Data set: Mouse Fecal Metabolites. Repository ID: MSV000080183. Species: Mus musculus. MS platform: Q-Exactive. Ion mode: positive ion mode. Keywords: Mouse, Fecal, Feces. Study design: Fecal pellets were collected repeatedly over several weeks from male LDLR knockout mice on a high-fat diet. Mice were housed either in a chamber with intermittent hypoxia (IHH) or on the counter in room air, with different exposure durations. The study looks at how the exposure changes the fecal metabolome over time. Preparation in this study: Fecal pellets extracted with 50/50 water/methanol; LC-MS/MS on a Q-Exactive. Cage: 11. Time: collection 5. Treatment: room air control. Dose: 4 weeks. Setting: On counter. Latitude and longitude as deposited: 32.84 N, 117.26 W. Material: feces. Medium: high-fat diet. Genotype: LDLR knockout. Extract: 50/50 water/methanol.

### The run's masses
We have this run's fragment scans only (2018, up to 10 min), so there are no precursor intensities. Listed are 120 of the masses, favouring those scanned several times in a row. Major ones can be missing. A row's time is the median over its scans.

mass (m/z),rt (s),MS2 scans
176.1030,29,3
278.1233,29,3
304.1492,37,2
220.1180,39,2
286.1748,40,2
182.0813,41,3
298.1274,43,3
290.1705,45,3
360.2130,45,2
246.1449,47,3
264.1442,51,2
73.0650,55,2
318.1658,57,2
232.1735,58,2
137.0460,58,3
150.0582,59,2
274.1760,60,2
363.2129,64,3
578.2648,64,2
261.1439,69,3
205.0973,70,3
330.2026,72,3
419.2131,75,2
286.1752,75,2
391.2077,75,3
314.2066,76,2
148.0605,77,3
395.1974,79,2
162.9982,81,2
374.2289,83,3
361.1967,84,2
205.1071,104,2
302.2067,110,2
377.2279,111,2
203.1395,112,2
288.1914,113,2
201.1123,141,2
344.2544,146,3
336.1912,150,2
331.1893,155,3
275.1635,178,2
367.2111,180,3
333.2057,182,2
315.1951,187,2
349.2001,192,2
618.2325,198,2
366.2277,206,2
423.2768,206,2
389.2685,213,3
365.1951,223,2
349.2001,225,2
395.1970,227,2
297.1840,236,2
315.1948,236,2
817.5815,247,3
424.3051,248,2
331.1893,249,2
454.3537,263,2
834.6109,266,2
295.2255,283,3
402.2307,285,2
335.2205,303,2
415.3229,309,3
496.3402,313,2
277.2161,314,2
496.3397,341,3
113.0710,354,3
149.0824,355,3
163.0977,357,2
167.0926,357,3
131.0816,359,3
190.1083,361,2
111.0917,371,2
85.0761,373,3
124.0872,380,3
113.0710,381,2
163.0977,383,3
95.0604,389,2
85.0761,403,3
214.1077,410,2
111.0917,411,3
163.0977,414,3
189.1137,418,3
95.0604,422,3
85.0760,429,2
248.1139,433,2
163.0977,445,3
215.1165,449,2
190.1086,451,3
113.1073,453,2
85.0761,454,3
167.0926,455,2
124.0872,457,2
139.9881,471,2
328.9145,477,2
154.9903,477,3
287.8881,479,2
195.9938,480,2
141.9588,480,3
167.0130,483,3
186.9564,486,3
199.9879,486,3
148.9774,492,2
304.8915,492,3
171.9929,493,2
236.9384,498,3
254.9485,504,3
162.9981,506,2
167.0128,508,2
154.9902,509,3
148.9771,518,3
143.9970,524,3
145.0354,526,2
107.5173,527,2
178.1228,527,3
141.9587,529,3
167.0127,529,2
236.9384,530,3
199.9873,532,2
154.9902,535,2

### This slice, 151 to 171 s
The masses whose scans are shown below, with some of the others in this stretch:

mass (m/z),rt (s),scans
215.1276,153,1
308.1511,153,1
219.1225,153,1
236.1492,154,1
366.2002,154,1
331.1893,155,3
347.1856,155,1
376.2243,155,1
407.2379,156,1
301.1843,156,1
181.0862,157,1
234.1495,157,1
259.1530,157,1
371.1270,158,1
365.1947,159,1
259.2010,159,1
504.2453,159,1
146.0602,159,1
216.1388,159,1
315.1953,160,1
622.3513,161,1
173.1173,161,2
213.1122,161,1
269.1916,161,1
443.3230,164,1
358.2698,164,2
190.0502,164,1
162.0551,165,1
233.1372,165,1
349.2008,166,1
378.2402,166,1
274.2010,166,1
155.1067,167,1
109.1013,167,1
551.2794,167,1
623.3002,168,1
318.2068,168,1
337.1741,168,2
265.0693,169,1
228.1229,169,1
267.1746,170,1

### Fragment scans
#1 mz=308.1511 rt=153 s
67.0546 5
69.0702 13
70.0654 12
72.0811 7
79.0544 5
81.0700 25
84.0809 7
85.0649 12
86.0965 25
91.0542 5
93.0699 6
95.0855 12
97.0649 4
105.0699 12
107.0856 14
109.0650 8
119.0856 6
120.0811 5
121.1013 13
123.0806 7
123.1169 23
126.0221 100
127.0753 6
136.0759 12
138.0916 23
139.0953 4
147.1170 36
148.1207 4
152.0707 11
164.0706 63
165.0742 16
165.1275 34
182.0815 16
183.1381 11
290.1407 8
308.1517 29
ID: Likely formula C13H25NO5S ([M+H]+, ion C13H26NO5S+).
Assigned peaks: 308.1517 = precursor | 290.1407 = C13H24NO4S+ loss of H2O | 183.1381 = C11H19O2+ | 165.1275 = C11H17O+ | 164.0706 = C9H10NO2+ | 152.0707 = C8H10NO2+ | 147.1170 = C11H15+ | 138.0916 = C8H12NO+ | 136.0759 = C8H10NO+ | 127.0753 = C7H11O2+ | 126.0221 = C2H8NO3S+ | 123.1169 = C9H15+ | 123.0806 = C8H11O+ | 120.0811 = C8H10N+ | 119.0856 = C9H11+ | 109.0650 = C7H9O+ | 107.0856 = C8H11+ | 105.0699 = C8H9+ | 97.0649 = C6H9O+ | 95.0855 = C7H11+ | 93.0699 = C7H9+ | 91.0542 = C7H7+ | 86.0965 = C5H12N+ | 85.0649 = C5H9O+ | 84.0809 = C5H10N+ | 81.0700 = C6H9+ | 79.0544 = C6H7+ | 72.0811 = C4H10N+ | 70.0654 = C4H8N+ | 69.0702 = C5H9+ | 67.0546 = C5H7+

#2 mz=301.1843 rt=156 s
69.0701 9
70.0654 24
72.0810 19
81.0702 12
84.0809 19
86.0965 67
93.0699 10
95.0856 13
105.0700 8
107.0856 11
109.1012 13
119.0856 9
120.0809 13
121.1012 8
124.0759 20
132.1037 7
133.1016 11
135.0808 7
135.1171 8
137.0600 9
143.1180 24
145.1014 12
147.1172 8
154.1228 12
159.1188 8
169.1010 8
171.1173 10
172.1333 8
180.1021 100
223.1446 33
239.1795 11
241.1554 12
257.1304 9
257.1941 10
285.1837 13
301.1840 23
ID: Mass differences fit CO2 to 257.1941. By mass alone: 135.1171 C10H15+, 109.1012 C8H13+, 107.0856 C8H11+, 95.0856 C7H11+, 93.0699 C7H9+, 86.0965 C5H12N+, 84.0809 C5H10N+, 81.0702 C6H9+, 72.0810 C4H10N+, 70.0654 C4H8N+, 69.0701 C5H9+. Possible markers: 86.0965 (leucine or isoleucine immonium), 84.0809 (lysine or pipecolate immonium), 70.0654 (proline immonium).

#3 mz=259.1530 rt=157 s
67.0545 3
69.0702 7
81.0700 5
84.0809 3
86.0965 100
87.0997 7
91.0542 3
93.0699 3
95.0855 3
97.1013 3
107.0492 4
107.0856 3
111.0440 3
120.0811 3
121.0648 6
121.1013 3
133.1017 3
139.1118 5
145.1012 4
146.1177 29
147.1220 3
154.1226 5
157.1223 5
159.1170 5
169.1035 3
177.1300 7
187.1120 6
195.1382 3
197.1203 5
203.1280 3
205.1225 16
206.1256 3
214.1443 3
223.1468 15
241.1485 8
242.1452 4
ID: Mass differences fit 3 H2O to 205.1225. By mass alone: 86.0965 C5H12N+, 81.0700 C6H9+, 69.0702 C5H9+. Possible markers: 86.0965 (leucine or isoleucine immonium).

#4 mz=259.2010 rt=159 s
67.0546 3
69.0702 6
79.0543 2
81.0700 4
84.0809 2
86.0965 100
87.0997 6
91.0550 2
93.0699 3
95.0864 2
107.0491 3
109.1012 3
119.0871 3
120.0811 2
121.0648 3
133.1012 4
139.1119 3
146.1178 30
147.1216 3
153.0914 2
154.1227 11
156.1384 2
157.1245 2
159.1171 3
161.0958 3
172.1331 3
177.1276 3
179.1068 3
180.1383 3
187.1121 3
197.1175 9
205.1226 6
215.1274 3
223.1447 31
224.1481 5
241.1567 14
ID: Likely formula C13H26N2O3 ([M+H]+, ion C13H27N2O3+).
Assigned peaks: 154.1227 = C9H16NO+ | 146.1178 = C7H16NO2+ | 133.1012 = C10H13+ | 86.0965 = C5H12N+ | 69.0702 = C5H9+

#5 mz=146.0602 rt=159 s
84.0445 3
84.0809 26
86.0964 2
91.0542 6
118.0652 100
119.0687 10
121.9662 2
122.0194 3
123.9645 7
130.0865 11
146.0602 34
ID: Composition C9H8NO+; not identified further. Class: Indoles and derivatives.
Assigned peaks: 146.0602 = precursor | 118.0652 = C8H8N+ loss of CO | 91.0542 = C7H7+ loss of C2HNO

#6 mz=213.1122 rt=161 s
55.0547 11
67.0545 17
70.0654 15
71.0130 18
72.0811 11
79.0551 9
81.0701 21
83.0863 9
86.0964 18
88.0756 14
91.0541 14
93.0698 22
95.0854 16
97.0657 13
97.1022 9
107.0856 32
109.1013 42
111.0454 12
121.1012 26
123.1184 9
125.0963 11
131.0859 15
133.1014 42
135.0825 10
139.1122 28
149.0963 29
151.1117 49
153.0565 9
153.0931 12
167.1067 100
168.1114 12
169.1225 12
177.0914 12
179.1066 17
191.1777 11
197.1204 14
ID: Precursor ion composition C11H17O4+; no structure assigned.
Assigned peaks: 177.0914 = C11H13O2+ loss of 2 H2O | 169.1225 = C10H17O2+ loss of CO2 | 167.1067 = C10H15O2+ loss of CH2O2 | 151.1117 = C10H15O+ loss of CH2O3 | 149.0963 = C10H13O+ loss of CH2O2 + H2O | 139.1122 = C9H15O+ loss of C2H2O3 | 133.1014 = C10H13+ loss of CH4O4 | 131.0859 = C10H11+ | 125.0963 = C8H13O+ loss of C3H4O3 | 109.1013 = C8H13+ | 107.0856 = C8H11+ | 97.1022 = C7H13+ | 97.0657 = C6H9O+ | 95.0854 = C7H11+ | 93.0698 = C7H9+ | 91.0541 = C7H7+ | 83.0863 = C6H11+ | 81.0701 = C6H9+ | 79.0551 = C6H7+ | 71.0130 = C3H3O2+ | 67.0545 = C5H7+ | 55.0547 = C4H7+

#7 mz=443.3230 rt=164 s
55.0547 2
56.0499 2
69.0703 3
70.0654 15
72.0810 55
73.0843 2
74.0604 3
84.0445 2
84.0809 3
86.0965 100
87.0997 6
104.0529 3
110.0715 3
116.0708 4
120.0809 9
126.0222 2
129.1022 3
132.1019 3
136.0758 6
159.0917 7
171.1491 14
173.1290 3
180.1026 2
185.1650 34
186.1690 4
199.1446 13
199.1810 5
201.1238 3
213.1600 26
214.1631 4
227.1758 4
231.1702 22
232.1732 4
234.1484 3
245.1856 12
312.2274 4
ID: Likely formula C22H42N4O5 ([M+H]+, ion C22H43N4O5+). Class: Polypeptides.
Assigned peaks: 245.1856 = C12H25N2O3+ | 231.1702 = C11H23N2O3+ | 213.1600 = C11H21N2O2+ | 199.1810 = C11H23N2O+ | 199.1446 = C10H19N2O2+ | 185.1650 = C10H21N2O+ | 171.1491 = C9H19N2O+ | 159.0917 = C10H11N2+ | 136.0758 = C8H10NO+ | 120.0809 = C8H10N+ | 86.0965 = C5H12N+ | 72.0810 = C4H10N+ | 70.0654 = C4H8N+

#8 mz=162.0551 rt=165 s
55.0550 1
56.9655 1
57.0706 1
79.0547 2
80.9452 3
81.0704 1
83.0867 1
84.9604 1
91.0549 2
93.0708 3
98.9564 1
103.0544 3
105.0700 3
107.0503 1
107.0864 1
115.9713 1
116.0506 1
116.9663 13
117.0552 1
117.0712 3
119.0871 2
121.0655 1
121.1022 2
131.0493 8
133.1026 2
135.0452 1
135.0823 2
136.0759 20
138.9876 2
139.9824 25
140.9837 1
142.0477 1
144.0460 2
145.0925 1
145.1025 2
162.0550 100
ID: Tentative composition C9H8NO2+. May be an in-source fragment.

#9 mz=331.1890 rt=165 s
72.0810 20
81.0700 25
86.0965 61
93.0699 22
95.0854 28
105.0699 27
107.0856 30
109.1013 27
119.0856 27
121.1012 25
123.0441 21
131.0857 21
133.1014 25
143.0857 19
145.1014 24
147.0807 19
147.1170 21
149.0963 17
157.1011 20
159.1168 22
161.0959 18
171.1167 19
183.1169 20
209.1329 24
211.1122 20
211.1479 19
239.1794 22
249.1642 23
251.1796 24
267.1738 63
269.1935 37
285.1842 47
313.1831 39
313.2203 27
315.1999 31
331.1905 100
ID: Mass differences fit CH2O2 to 285.1842, CH2O2 + H2O to 267.1738. By mass alone: 171.1167 C13H15+, 159.1168 C12H15+, 157.1011 C12H13+, 147.1170 C11H15+, 145.1014 C11H13+, 143.0857 C11H11+, 133.1014 C10H13+, 131.0857 C10H11+, 119.0856 C9H11+, 109.1013 C8H13+, 107.0856 C8H11+, 105.0699 C8H9+, 95.0854 C7H11+, 93.0699 C7H9+, 86.0965 C5H12N+, 81.0700 C6H9+, 72.0810 C4H10N+. Possible markers: 86.0965 (leucine or isoleucine immonium).

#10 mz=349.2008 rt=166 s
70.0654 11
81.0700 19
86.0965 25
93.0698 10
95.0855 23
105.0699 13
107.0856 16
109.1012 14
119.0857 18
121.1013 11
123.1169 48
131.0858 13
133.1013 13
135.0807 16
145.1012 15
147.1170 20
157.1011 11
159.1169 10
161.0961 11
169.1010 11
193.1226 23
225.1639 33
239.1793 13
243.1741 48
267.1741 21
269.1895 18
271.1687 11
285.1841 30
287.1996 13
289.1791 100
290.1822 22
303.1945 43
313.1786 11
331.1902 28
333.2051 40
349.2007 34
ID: Precursor ion composition C20H29O5+; no structure assigned.
Assigned peaks: 349.2007 = precursor | 331.1902 = C20H27O4+ loss of H2O | 313.1786 = C20H25O3+ loss of 2 H2O | 303.1945 = C19H27O3+ loss of CH2O2 | 289.1791 = C18H25O3+ loss of C2H4O2 | 287.1996 = C19H27O2+ loss of CH2O3 | 285.1841 = C19H25O2+ loss of CH2O2 + H2O | 271.1687 = C18H23O2+ loss of C2H6O3 | 269.1895 = C19H25O+ loss of CH4O4 | 267.1741 = C19H23O+ | 243.1741 = C17H23O+ | 239.1793 = C18H23+ | 225.1639 = C17H21+ | 193.1226 = C12H17O2+ | 169.1010 = C13H13+ | 161.0961 = C11H13O+ | 159.1169 = C12H15+ | 157.1011 = C12H13+ | 147.1170 = C11H15+ | 145.1012 = C11H13+ | 135.0807 = C9H11O+ | 133.1013 = C10H13+ | 131.0858 = C10H11+ | 123.1169 = C9H15+ | 119.0857 = C9H11+ | 109.1012 = C8H13+ | 107.0856 = C8H11+ | 105.0699 = C8H9+ | 95.0855 = C7H11+ | 93.0698 = C7H9+ | 81.0700 = C6H9+

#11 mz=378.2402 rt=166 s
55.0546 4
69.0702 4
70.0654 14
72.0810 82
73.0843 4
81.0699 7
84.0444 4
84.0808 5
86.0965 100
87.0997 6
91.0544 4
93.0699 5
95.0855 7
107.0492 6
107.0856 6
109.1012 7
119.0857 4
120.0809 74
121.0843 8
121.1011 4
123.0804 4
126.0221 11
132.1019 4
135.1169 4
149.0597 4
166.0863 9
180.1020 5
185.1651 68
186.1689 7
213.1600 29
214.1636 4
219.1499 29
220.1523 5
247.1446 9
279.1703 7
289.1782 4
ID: Likely formula C20H31N3O4 ([M+H]+, ion C20H32N3O4+).
Assigned peaks: 279.1703 = C15H23N2O3+ loss of C5H9NO | 247.1446 = C14H19N2O2+ | 219.1499 = C13H19N2O+ | 213.1600 = C11H21N2O2+ | 185.1651 = C10H21N2O+ | 180.1020 = C10H14NO2+ | 166.0863 = C9H12NO2+ | 149.0597 = C9H9O2+ | 120.0809 = C8H10N+ | 119.0857 = C9H11+ | 109.1012 = C8H13+ | 107.0856 = C8H11+ | 107.0492 = C7H7O+ | 95.0855 = C7H11+ | 93.0699 = C7H9+ | 91.0544 = C7H7+ | 86.0965 = C5H12N+ | 84.0808 = C5H10N+ | 84.0444 = C4H6NO+ | 81.0699 = C6H9+ | 72.0810 = C4H10N+ | 70.0654 = C4H8N+ | 69.0702 = C5H9+
Candidates for C20H31N3O4 [M+H]+, with the chance of each: 19% Val-Leu-Phe, CC(C)CC(NC(=O)C(N)C(C)C)C(=O)NC(Cc1ccccc1)C(=O)O | 8% Val-Ile-Phe, CCC(C)C(NC(=O)C(N)C(C)C)C(=O)NC(Cc1ccccc1)C(=O)O | 73% none of these

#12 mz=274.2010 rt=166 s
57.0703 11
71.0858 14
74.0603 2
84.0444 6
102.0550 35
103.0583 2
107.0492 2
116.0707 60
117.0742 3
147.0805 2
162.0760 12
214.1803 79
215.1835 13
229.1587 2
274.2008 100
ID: Likely formula C14H27NO4 ([M+H]+, ion C14H28NO4+).
Assigned peaks: 274.2008 = precursor | 214.1803 = C12H24NO2+ loss of C2H4O2 | 162.0760 = C6H12NO4+ | 116.0707 = C5H10NO2+ | 102.0550 = C4H8NO2+ | 84.0444 = C4H6NO+ | 71.0858 = C5H11+ | 57.0703 = C4H9+

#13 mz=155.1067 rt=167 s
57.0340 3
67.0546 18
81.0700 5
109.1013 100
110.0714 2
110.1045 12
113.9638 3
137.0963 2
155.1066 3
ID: Likely formula C9H14O2 ([M+H]+, ion C9H15O2+).
Assigned peaks: 155.1066 = precursor | 109.1013 = C8H13+ loss of CH2O2 | 81.0700 = C6H9+ loss of C3H6O2 | 67.0546 = C5H7+ loss of C4H8O2

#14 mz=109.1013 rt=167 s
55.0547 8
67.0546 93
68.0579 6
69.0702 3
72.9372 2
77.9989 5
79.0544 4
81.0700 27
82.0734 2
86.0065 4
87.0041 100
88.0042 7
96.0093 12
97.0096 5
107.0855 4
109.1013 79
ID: Composition C8H13+; not identified further.
Assigned peaks: 109.1013 = precursor | 81.0700 = C6H9+ loss of C2H4 | 79.0544 = C6H7+ loss of C2H6 | 67.0546 = C5H7+ loss of C3H6 | 55.0547 = C4H7+ loss of C4H6

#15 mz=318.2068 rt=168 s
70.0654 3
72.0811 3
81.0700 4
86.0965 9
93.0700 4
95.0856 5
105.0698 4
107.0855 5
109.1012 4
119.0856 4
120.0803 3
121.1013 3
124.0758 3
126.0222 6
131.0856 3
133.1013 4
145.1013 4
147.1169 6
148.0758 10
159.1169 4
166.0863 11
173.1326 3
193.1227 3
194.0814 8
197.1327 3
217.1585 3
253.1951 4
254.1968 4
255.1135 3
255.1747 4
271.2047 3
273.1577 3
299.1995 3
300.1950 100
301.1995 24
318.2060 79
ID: Composition C19H28NO3+; not identified further.
Assigned peaks: 318.2060 = precursor | 300.1950 = C19H26NO2+ loss of H2O | 194.0814 = C10H12NO3+ | 166.0863 = C9H12NO2+ | 148.0758 = C9H10NO+ | 147.1169 = C11H15+ | 107.0855 = C8H11+ | 95.0856 = C7H11+ | 86.0965 = C5H12N+

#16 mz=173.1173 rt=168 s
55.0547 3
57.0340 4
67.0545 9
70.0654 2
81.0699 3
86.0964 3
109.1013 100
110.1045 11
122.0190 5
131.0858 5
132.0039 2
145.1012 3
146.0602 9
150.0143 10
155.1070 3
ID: Likely formula C9H16O3 ([M+H]+, ion C9H17O3+).
Assigned peaks: 109.1013 = C8H13+ loss of CH2O2 + H2O | 67.0545 = C5H7+
Candidates for C9H16O3 [M+H]+, with the chance of each: 11% FA 9:1+1O, O=CCCCCCCCC(=O)O | 9% 8-oxo-nonanoic acid, CC(=O)CCCCCCC(=O)O | 80% none of these

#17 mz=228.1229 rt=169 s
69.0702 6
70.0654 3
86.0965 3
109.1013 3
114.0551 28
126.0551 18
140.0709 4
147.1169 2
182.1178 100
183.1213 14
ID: Likely formula C11H17NO4 ([M+H]+, ion C11H18NO4+).
Assigned peaks: 182.1178 = C10H16NO2+ loss of CH2O2 | 140.0709 = C7H10NO2+ loss of C4H8O2 | 126.0551 = C6H8NO2+ | 114.0551 = C5H8NO2+ | 69.0702 = C5H9+
Candidates for C11H17NO4 [M+H]+, with the chance of each: 15% 2-(2,6-dioxopiperidin-1-yl)-4-methylpentanoic acid, CC(C)CC(C(=O)O)N1C(=O)CCCC1=O | 14% 2-(2,6-dioxopiperidin-1-yl)-3-methylpentanoic acid, CCC(C)C(C(=O)O)N1C(=O)CCCC1=O | 8% 2-(2,6-dioxopiperidin-1-yl)hexanoic acid, CCCCC(C(=O)O)N1C(=O)CCCC1=O | 63% none of these

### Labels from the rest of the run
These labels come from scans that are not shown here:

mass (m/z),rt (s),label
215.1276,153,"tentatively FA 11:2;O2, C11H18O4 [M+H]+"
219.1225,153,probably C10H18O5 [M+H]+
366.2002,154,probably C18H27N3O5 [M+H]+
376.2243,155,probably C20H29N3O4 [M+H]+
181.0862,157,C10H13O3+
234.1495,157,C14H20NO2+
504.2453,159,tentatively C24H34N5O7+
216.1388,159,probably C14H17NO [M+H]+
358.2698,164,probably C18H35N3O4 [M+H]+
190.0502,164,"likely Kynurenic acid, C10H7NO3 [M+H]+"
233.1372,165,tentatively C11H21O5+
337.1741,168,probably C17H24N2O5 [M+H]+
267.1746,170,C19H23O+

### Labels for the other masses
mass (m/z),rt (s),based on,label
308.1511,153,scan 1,probably C13H25NO5S [M+H]+
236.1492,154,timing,probably [M+NH4]+ of the molecule that gives 219.1225 (C10H18O5)
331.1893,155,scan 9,unknown
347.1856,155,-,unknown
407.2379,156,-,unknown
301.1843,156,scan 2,unknown
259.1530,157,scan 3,unknown
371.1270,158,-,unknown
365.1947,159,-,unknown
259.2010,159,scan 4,probably C13H26N2O3 [M+H]+
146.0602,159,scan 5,C9H8NO+
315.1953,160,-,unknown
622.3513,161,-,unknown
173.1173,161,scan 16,probably C9H16O3 [M+H]+
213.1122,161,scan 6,C11H17O4+
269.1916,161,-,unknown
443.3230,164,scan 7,probably C22H42N4O5 [M+H]+
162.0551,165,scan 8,tentatively C9H8NO2+
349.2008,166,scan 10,C20H29O5+
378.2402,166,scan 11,probably C20H31N3O4 [M+H]+
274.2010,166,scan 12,probably C14H27NO4 [M+H]+
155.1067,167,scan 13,probably C9H14O2 [M+H]+
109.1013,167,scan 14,C8H13+
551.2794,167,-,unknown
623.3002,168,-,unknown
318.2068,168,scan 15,C19H28NO3+
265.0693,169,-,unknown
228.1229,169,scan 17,probably C11H17NO4 [M+H]+

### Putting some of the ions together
- At 153 s, 2 masses probably come from one molecule, C10H18O5: 219.1225 [M+H]+ and 236.1492 [M+NH4]+.